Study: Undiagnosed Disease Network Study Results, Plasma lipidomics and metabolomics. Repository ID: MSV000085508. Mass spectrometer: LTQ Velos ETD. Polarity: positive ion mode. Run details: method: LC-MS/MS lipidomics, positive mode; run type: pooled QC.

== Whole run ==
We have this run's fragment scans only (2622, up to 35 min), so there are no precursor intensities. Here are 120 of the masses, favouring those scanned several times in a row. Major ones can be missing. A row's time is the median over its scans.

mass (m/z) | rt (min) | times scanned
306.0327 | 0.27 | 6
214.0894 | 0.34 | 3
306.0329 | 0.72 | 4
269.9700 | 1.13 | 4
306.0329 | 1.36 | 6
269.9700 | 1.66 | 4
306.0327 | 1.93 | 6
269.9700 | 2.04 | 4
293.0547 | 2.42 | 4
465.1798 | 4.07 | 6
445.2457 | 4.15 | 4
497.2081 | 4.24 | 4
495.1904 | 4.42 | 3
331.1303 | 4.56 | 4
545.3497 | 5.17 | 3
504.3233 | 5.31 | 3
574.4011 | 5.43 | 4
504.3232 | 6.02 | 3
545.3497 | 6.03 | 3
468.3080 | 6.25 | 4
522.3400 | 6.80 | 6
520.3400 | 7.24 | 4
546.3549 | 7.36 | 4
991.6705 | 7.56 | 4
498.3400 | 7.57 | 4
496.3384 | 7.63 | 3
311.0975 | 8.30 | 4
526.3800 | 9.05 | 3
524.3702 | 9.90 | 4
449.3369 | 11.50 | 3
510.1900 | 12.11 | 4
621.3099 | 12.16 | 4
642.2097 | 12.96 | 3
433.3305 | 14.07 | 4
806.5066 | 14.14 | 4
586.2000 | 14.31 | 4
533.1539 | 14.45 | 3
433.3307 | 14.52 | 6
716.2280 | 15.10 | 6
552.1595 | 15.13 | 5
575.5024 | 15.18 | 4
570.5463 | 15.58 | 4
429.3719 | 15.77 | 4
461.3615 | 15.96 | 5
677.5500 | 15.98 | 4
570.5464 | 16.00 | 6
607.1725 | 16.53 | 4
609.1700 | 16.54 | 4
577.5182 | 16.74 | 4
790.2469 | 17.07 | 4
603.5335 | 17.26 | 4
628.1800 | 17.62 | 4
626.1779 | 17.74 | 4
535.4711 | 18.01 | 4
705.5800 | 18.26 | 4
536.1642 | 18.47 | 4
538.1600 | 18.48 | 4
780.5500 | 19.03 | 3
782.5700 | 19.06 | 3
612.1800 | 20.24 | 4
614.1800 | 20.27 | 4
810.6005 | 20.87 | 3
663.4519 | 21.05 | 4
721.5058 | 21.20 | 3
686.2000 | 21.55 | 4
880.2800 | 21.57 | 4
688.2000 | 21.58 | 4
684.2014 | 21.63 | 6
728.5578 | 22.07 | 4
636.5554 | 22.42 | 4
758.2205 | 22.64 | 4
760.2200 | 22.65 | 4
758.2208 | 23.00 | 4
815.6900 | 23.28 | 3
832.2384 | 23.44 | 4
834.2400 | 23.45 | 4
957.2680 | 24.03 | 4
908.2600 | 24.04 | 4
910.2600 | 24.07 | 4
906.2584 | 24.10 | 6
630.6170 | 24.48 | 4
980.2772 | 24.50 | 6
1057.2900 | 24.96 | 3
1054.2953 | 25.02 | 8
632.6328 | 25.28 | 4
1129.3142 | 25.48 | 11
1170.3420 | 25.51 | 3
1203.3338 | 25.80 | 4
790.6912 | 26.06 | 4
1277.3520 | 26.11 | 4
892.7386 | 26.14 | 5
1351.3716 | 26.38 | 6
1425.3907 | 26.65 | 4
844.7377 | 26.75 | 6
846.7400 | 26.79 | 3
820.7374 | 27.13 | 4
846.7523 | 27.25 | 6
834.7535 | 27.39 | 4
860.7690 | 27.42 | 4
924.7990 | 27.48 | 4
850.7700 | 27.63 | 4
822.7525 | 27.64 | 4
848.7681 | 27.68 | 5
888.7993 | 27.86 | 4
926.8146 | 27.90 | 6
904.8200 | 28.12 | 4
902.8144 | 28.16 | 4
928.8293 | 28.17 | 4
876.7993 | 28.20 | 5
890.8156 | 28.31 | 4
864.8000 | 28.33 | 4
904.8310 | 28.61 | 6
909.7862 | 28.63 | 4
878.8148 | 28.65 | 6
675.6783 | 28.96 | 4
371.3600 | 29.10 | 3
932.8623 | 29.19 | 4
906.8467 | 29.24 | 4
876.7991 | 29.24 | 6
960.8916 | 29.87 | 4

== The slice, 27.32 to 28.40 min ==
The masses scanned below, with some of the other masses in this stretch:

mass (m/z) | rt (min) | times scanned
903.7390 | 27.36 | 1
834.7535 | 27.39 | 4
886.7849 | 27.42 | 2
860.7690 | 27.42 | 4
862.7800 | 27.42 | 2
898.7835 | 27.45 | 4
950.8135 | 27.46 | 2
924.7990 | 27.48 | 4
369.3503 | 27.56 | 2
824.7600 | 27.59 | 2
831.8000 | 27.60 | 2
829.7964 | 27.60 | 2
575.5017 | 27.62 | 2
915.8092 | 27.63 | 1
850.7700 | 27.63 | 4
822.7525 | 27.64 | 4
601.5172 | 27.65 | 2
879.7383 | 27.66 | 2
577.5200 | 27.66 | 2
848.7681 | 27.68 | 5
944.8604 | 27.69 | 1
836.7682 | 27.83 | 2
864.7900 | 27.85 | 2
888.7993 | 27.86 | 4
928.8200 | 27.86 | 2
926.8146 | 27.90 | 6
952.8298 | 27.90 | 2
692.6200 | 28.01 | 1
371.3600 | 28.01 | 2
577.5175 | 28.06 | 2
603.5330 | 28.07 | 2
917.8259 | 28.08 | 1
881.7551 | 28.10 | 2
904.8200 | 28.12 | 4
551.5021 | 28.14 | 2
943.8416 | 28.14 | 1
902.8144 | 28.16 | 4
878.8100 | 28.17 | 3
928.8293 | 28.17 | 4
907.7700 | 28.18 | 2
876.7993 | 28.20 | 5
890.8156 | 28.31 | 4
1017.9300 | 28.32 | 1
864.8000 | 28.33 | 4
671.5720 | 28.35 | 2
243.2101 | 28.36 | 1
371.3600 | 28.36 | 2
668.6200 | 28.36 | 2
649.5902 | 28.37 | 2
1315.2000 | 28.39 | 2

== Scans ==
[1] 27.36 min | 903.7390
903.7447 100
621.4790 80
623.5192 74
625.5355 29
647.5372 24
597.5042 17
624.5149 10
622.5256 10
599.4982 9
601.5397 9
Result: Composition C57H100NaO6+; not identified further. A better scan would help confirm this.

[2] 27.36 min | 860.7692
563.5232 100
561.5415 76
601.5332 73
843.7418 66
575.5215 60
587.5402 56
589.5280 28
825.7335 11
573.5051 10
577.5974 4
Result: Composition C54H102NO6+; not identified further.

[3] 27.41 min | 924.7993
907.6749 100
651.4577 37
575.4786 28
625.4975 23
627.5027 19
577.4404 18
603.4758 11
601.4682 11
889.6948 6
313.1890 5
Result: Best ion formula, uncertain: C59H106NO6+. Much of the strong signal is not assigned to this ion.

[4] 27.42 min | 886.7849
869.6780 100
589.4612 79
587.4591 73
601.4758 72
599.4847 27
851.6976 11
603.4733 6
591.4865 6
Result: Composition C56H104NO6+; not identified further. A better scan would help confirm this. Much of the strong signal is not assigned to this ion.

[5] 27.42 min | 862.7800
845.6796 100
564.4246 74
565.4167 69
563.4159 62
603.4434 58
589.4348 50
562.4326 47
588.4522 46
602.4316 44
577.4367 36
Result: Best ion formula, uncertain: C54H104NO6+. A better scan would help confirm this. Much of the strong signal is not assigned to this ion.

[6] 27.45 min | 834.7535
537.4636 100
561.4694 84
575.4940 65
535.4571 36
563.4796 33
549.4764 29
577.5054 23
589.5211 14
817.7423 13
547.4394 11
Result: Composition C52H100NO6+; not identified further. A better scan would help confirm this. Much of the strong signal is not assigned to this ion.

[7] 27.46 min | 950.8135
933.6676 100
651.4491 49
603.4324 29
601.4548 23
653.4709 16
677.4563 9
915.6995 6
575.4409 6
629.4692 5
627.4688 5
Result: Best ion formula, uncertain: C61H108NO6+. A better scan would help confirm this. Much of the strong signal is not assigned to this ion.

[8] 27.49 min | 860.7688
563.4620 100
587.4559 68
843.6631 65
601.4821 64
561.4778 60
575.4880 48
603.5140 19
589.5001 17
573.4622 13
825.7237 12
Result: Composition C54H102NO6+; not identified further. A better scan would help confirm this. Much of the strong signal is not assigned to this ion.

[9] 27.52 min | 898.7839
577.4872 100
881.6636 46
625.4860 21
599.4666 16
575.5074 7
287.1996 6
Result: Best ion formula, uncertain: C57H104NO6+.

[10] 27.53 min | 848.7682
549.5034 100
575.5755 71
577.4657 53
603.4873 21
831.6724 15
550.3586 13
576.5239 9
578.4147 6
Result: Best ion formula, uncertain: C53H102NO6+.

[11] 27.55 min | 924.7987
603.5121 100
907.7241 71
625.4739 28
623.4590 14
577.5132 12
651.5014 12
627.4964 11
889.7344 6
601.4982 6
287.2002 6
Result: Best ion formula, uncertain: C59H106NO6+. A better scan would help confirm this. Much of the strong signal is not assigned to this ion.

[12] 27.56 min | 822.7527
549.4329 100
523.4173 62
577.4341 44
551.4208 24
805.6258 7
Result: Best ion formula, uncertain: C51H100NO6+. Much of the strong signal is not assigned to this ion.

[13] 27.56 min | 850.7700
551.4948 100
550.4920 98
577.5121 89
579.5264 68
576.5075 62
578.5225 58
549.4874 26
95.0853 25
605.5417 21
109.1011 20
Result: Fragments with one fitting formula: 109.1011 C8H13+, 95.0853 C7H11+.

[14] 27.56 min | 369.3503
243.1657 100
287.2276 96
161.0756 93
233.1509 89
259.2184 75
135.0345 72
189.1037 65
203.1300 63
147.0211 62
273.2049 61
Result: Composition C27H45+; not identified further. A better scan would help confirm this. Much of the strong signal is not assigned to this ion.

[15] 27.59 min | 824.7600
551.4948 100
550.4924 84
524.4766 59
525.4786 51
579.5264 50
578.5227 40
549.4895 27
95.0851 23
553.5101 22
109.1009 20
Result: Composition C51H100NO6+; not identified further. What was isolated is the M+2 isotope of that ion.

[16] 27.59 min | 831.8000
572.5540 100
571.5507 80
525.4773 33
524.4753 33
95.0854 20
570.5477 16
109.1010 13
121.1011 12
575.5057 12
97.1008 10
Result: Fragments with one fitting formula: 121.1011 C9H13+, 109.1010 C8H13+, 97.1008 C7H13+, 95.0854 C7H11+.

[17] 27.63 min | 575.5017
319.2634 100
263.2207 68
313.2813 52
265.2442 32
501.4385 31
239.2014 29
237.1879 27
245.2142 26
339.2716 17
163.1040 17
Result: Best ion formula, uncertain: C37H67O4+. Much of the strong signal is not assigned to this ion.

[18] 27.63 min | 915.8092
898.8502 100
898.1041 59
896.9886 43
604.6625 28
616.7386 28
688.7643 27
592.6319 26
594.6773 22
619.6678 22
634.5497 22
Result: Best ion formula, uncertain: C57H107N2O6+. Another ion of the same compound would help confirm this.

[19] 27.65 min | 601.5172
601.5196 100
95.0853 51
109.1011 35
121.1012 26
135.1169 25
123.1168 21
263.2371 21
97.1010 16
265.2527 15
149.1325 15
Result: Ion C39H69O4+, likely [M+H-H2O]+ of C39H70O5; structure open.
Fragment ions: 95.0853 C7H11+; 97.1010 C7H13+; 109.1011 C8H13+; 121.1012 C9H13+; 123.1168 C9H15+; 135.1169 C10H15+; 149.1325 C11H17+; 263.2371 C18H31O+; 265.2527 C18H33O+; 601.5196 C39H69O4+ (precursor)

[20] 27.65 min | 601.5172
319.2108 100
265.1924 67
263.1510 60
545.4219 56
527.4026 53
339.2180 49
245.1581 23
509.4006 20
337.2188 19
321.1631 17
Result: Best ion formula, uncertain: C39H69O4+. A better scan would help confirm this. Much of the strong signal is not assigned to this ion.

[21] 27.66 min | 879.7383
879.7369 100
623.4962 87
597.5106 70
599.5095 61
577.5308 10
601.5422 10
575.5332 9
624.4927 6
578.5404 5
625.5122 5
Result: Composition C55H100NaO6+; not identified further. A better scan would help confirm this.

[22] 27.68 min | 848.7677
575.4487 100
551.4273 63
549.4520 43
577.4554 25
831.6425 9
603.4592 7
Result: Composition C53H102NO6+; not identified further. A better scan would help confirm this. Much of the strong signal is not assigned to this ion.

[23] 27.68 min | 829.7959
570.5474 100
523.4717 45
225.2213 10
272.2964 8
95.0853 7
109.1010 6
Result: Fragments with one fitting formula: 109.1010 C8H13+, 95.0853 C7H11+.

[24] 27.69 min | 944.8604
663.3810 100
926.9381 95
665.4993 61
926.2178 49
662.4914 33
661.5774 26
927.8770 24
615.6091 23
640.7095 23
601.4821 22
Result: Best ion formula, uncertain: C60H114NO6+.

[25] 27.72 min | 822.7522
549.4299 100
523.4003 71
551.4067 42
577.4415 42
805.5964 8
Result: Composition C51H100NO6+; not identified further. A better scan would help confirm this. Much of the strong signal is not assigned to this ion.

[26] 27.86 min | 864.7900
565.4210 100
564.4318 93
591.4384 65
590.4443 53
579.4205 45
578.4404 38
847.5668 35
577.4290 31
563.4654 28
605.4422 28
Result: Best ion formula, uncertain: C54H104NO6+. What was isolated is the M+2 isotope of that ion.

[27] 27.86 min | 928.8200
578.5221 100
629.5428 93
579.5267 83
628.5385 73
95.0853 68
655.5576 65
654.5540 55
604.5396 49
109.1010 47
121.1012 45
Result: Composition C59H108NO6+; not identified further. What was isolated is the M+2 isotope of that ion.

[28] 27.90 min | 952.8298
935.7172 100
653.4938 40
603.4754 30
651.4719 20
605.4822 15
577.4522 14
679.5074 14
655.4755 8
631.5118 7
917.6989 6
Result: Best ion formula, uncertain: C61H110NO6+. Much of the strong signal is not assigned to this ion.

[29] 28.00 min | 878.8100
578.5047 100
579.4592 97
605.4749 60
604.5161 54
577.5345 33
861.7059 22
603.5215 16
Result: Best ion formula, uncertain: C55H106NO6+. What was isolated is the M+2 isotope of that ion.

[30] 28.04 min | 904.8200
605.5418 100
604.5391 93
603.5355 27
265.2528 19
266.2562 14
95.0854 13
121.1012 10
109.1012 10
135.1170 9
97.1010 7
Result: Best ion formula, uncertain: C57H108NO6+. What was isolated is the M+2 isotope of that ion.

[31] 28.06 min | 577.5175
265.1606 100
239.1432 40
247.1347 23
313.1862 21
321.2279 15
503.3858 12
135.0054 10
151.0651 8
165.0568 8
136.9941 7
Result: Composition C37H69O4+; not identified further. A better scan would help confirm this.

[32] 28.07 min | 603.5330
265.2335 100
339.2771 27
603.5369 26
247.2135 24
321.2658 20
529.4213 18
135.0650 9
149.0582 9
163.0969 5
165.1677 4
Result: Best ion formula, uncertain: C39H71O4+. A better scan would help confirm this. Much of the strong signal is not assigned to this ion.

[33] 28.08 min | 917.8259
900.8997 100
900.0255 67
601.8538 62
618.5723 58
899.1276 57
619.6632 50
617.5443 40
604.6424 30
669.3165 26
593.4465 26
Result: Best ion formula, uncertain: C57H109N2O6+. A better scan would help confirm this. Much of the strong signal is not assigned to this ion.

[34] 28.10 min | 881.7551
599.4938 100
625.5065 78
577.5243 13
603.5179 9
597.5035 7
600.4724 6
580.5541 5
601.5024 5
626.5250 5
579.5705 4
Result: Composition C55H102NaO6+; not identified further. A better scan would help confirm this. Much of the strong signal is not assigned to this ion.

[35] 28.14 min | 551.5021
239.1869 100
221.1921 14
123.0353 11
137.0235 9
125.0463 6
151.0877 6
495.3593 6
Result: Composition C35H67O4+; not identified further. A better scan would help confirm this. Much of the strong signal is not assigned to this ion.

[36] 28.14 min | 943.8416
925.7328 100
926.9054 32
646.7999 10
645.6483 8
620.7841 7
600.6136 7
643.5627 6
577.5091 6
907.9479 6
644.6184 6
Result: Best ion formula, uncertain: C59H111N2O6+. Another ion of the same compound would help confirm this. Much of the strong signal is not assigned to this ion.

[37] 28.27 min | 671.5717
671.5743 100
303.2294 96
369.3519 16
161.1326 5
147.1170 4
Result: Level 3: C45H76O2 | [M+Na]+ | CE 18:2 or isomer.
Fragment ions: 161.1326 C12H17+; 303.2294 C18H32NaO2+; 369.3519 C27H45+; 671.5743 C45H76NaO2+ (precursor)

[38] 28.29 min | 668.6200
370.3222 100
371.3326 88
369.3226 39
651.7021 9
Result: Best ion formula, uncertain: C41H82NO5+. A better scan would help confirm this. Much of the strong signal is not assigned to this ion.

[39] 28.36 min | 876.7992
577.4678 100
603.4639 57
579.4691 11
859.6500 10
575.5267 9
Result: Best ion formula, uncertain: C55H106NO6+.
Fragment ions: 577.4678 C35H63NO5+•

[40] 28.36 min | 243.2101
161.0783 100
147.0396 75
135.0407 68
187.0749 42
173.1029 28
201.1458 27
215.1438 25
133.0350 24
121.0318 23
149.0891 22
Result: Composition C18H27+; not identified further. A better scan would help confirm this. Much of the strong signal is not assigned to this ion.

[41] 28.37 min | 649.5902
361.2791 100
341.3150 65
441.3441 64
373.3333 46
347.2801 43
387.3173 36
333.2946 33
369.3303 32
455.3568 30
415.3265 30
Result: Comes out with scan 37, and together they fit one molecule, C45H76O2, as [M+Na]+ there and [M+H]+ here. The ion is then C45H77O2+.

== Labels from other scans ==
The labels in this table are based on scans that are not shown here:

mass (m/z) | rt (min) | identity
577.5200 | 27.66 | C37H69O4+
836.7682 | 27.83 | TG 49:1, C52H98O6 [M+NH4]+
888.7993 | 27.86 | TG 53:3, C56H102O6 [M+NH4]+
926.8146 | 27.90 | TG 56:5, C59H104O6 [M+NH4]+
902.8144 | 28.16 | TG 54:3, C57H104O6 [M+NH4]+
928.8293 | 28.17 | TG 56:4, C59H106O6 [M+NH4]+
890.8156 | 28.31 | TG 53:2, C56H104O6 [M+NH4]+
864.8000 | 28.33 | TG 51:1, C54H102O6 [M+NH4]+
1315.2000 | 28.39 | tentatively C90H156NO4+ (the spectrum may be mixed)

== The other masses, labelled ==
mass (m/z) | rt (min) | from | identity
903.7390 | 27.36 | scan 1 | probably C57H100NaO6+
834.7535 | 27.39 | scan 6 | probably C52H100NO6+ (the spectrum may be mixed)
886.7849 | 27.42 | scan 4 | probably C56H104NO6+ (the spectrum may be mixed)
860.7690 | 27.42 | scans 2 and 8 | probably C54H102NO6+
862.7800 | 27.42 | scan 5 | tentatively C54H104NO6+ (the spectrum may be mixed)
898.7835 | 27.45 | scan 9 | tentatively C57H104NO6+
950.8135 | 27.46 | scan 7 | tentatively C61H108NO6+ (the spectrum may be mixed)
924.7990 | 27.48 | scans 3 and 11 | tentatively C59H106NO6+ (the spectrum may be mixed)
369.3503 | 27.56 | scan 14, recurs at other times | probably C27H45+ (the spectrum may be mixed) (perhaps background, or a peak's tail)
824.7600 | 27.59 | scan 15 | perhaps an isotope peak of C51H100NO6+
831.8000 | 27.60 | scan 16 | unknown
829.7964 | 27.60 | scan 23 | unknown
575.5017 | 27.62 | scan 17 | tentatively C37H67O4+ (the spectrum may be mixed)
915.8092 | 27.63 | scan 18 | tentatively C57H107N2O6+
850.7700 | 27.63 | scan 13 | unknown
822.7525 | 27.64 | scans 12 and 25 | tentatively C51H100NO6+ (the spectrum may be mixed)
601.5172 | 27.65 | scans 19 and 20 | probably C39H70O5 [M+H-H2O]+
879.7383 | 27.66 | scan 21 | probably C55H100NaO6+
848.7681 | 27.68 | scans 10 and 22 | tentatively C53H102NO6+
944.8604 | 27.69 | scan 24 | tentatively C60H114NO6+
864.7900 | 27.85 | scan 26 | perhaps an isotope peak of C54H104NO6+
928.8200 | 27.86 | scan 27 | perhaps an isotope peak of C59H108NO6+
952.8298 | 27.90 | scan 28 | tentatively C61H110NO6+ (the spectrum may be mixed)
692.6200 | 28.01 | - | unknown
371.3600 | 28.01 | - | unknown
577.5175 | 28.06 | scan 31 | probably C37H69O4+
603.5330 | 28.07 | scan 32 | tentatively C39H71O4+ (the spectrum may be mixed)
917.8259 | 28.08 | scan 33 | tentatively C57H109N2O6+ (the spectrum may be mixed)
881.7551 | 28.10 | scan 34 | probably C55H102NaO6+ (the spectrum may be mixed)
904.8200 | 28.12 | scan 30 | perhaps an isotope peak of C57H108NO6+
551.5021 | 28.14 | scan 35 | probably C35H67O4+ (the spectrum may be mixed)
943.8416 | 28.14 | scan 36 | tentatively C59H111N2O6+ (the spectrum may be mixed)
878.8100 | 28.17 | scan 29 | perhaps an isotope peak of C55H106NO6+
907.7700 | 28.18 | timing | probably [M+Na]+ of the molecule that gives 902.8144 (TG 54:3)
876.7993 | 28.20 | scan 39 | tentatively C55H106NO6+
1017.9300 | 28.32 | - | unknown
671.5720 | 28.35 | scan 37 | tentatively CE 18:2 or an isomer, C45H76O2 [M+Na]+
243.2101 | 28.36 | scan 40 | probably C18H27+ (the spectrum may be mixed)
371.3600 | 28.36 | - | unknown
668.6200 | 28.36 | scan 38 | tentatively C41H82NO5+ (the spectrum may be mixed)
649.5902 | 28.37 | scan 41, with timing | probably [M+H]+ of the molecule that gives 671.5720 (tentatively CE 18:2 or an isomer)

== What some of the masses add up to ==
- At 28.16 min, 2 masses probably come from one molecule, TG 54:3 (C57H104O6): 902.8144 [M+NH4]+ and 907.7700 [M+Na]+.
- At 28.35 min, 2 masses probably come from one molecule, tentatively CE 18:2 or an isomer (C45H76O2): 671.5720 [M+Na]+ and 649.5902 [M+H]+.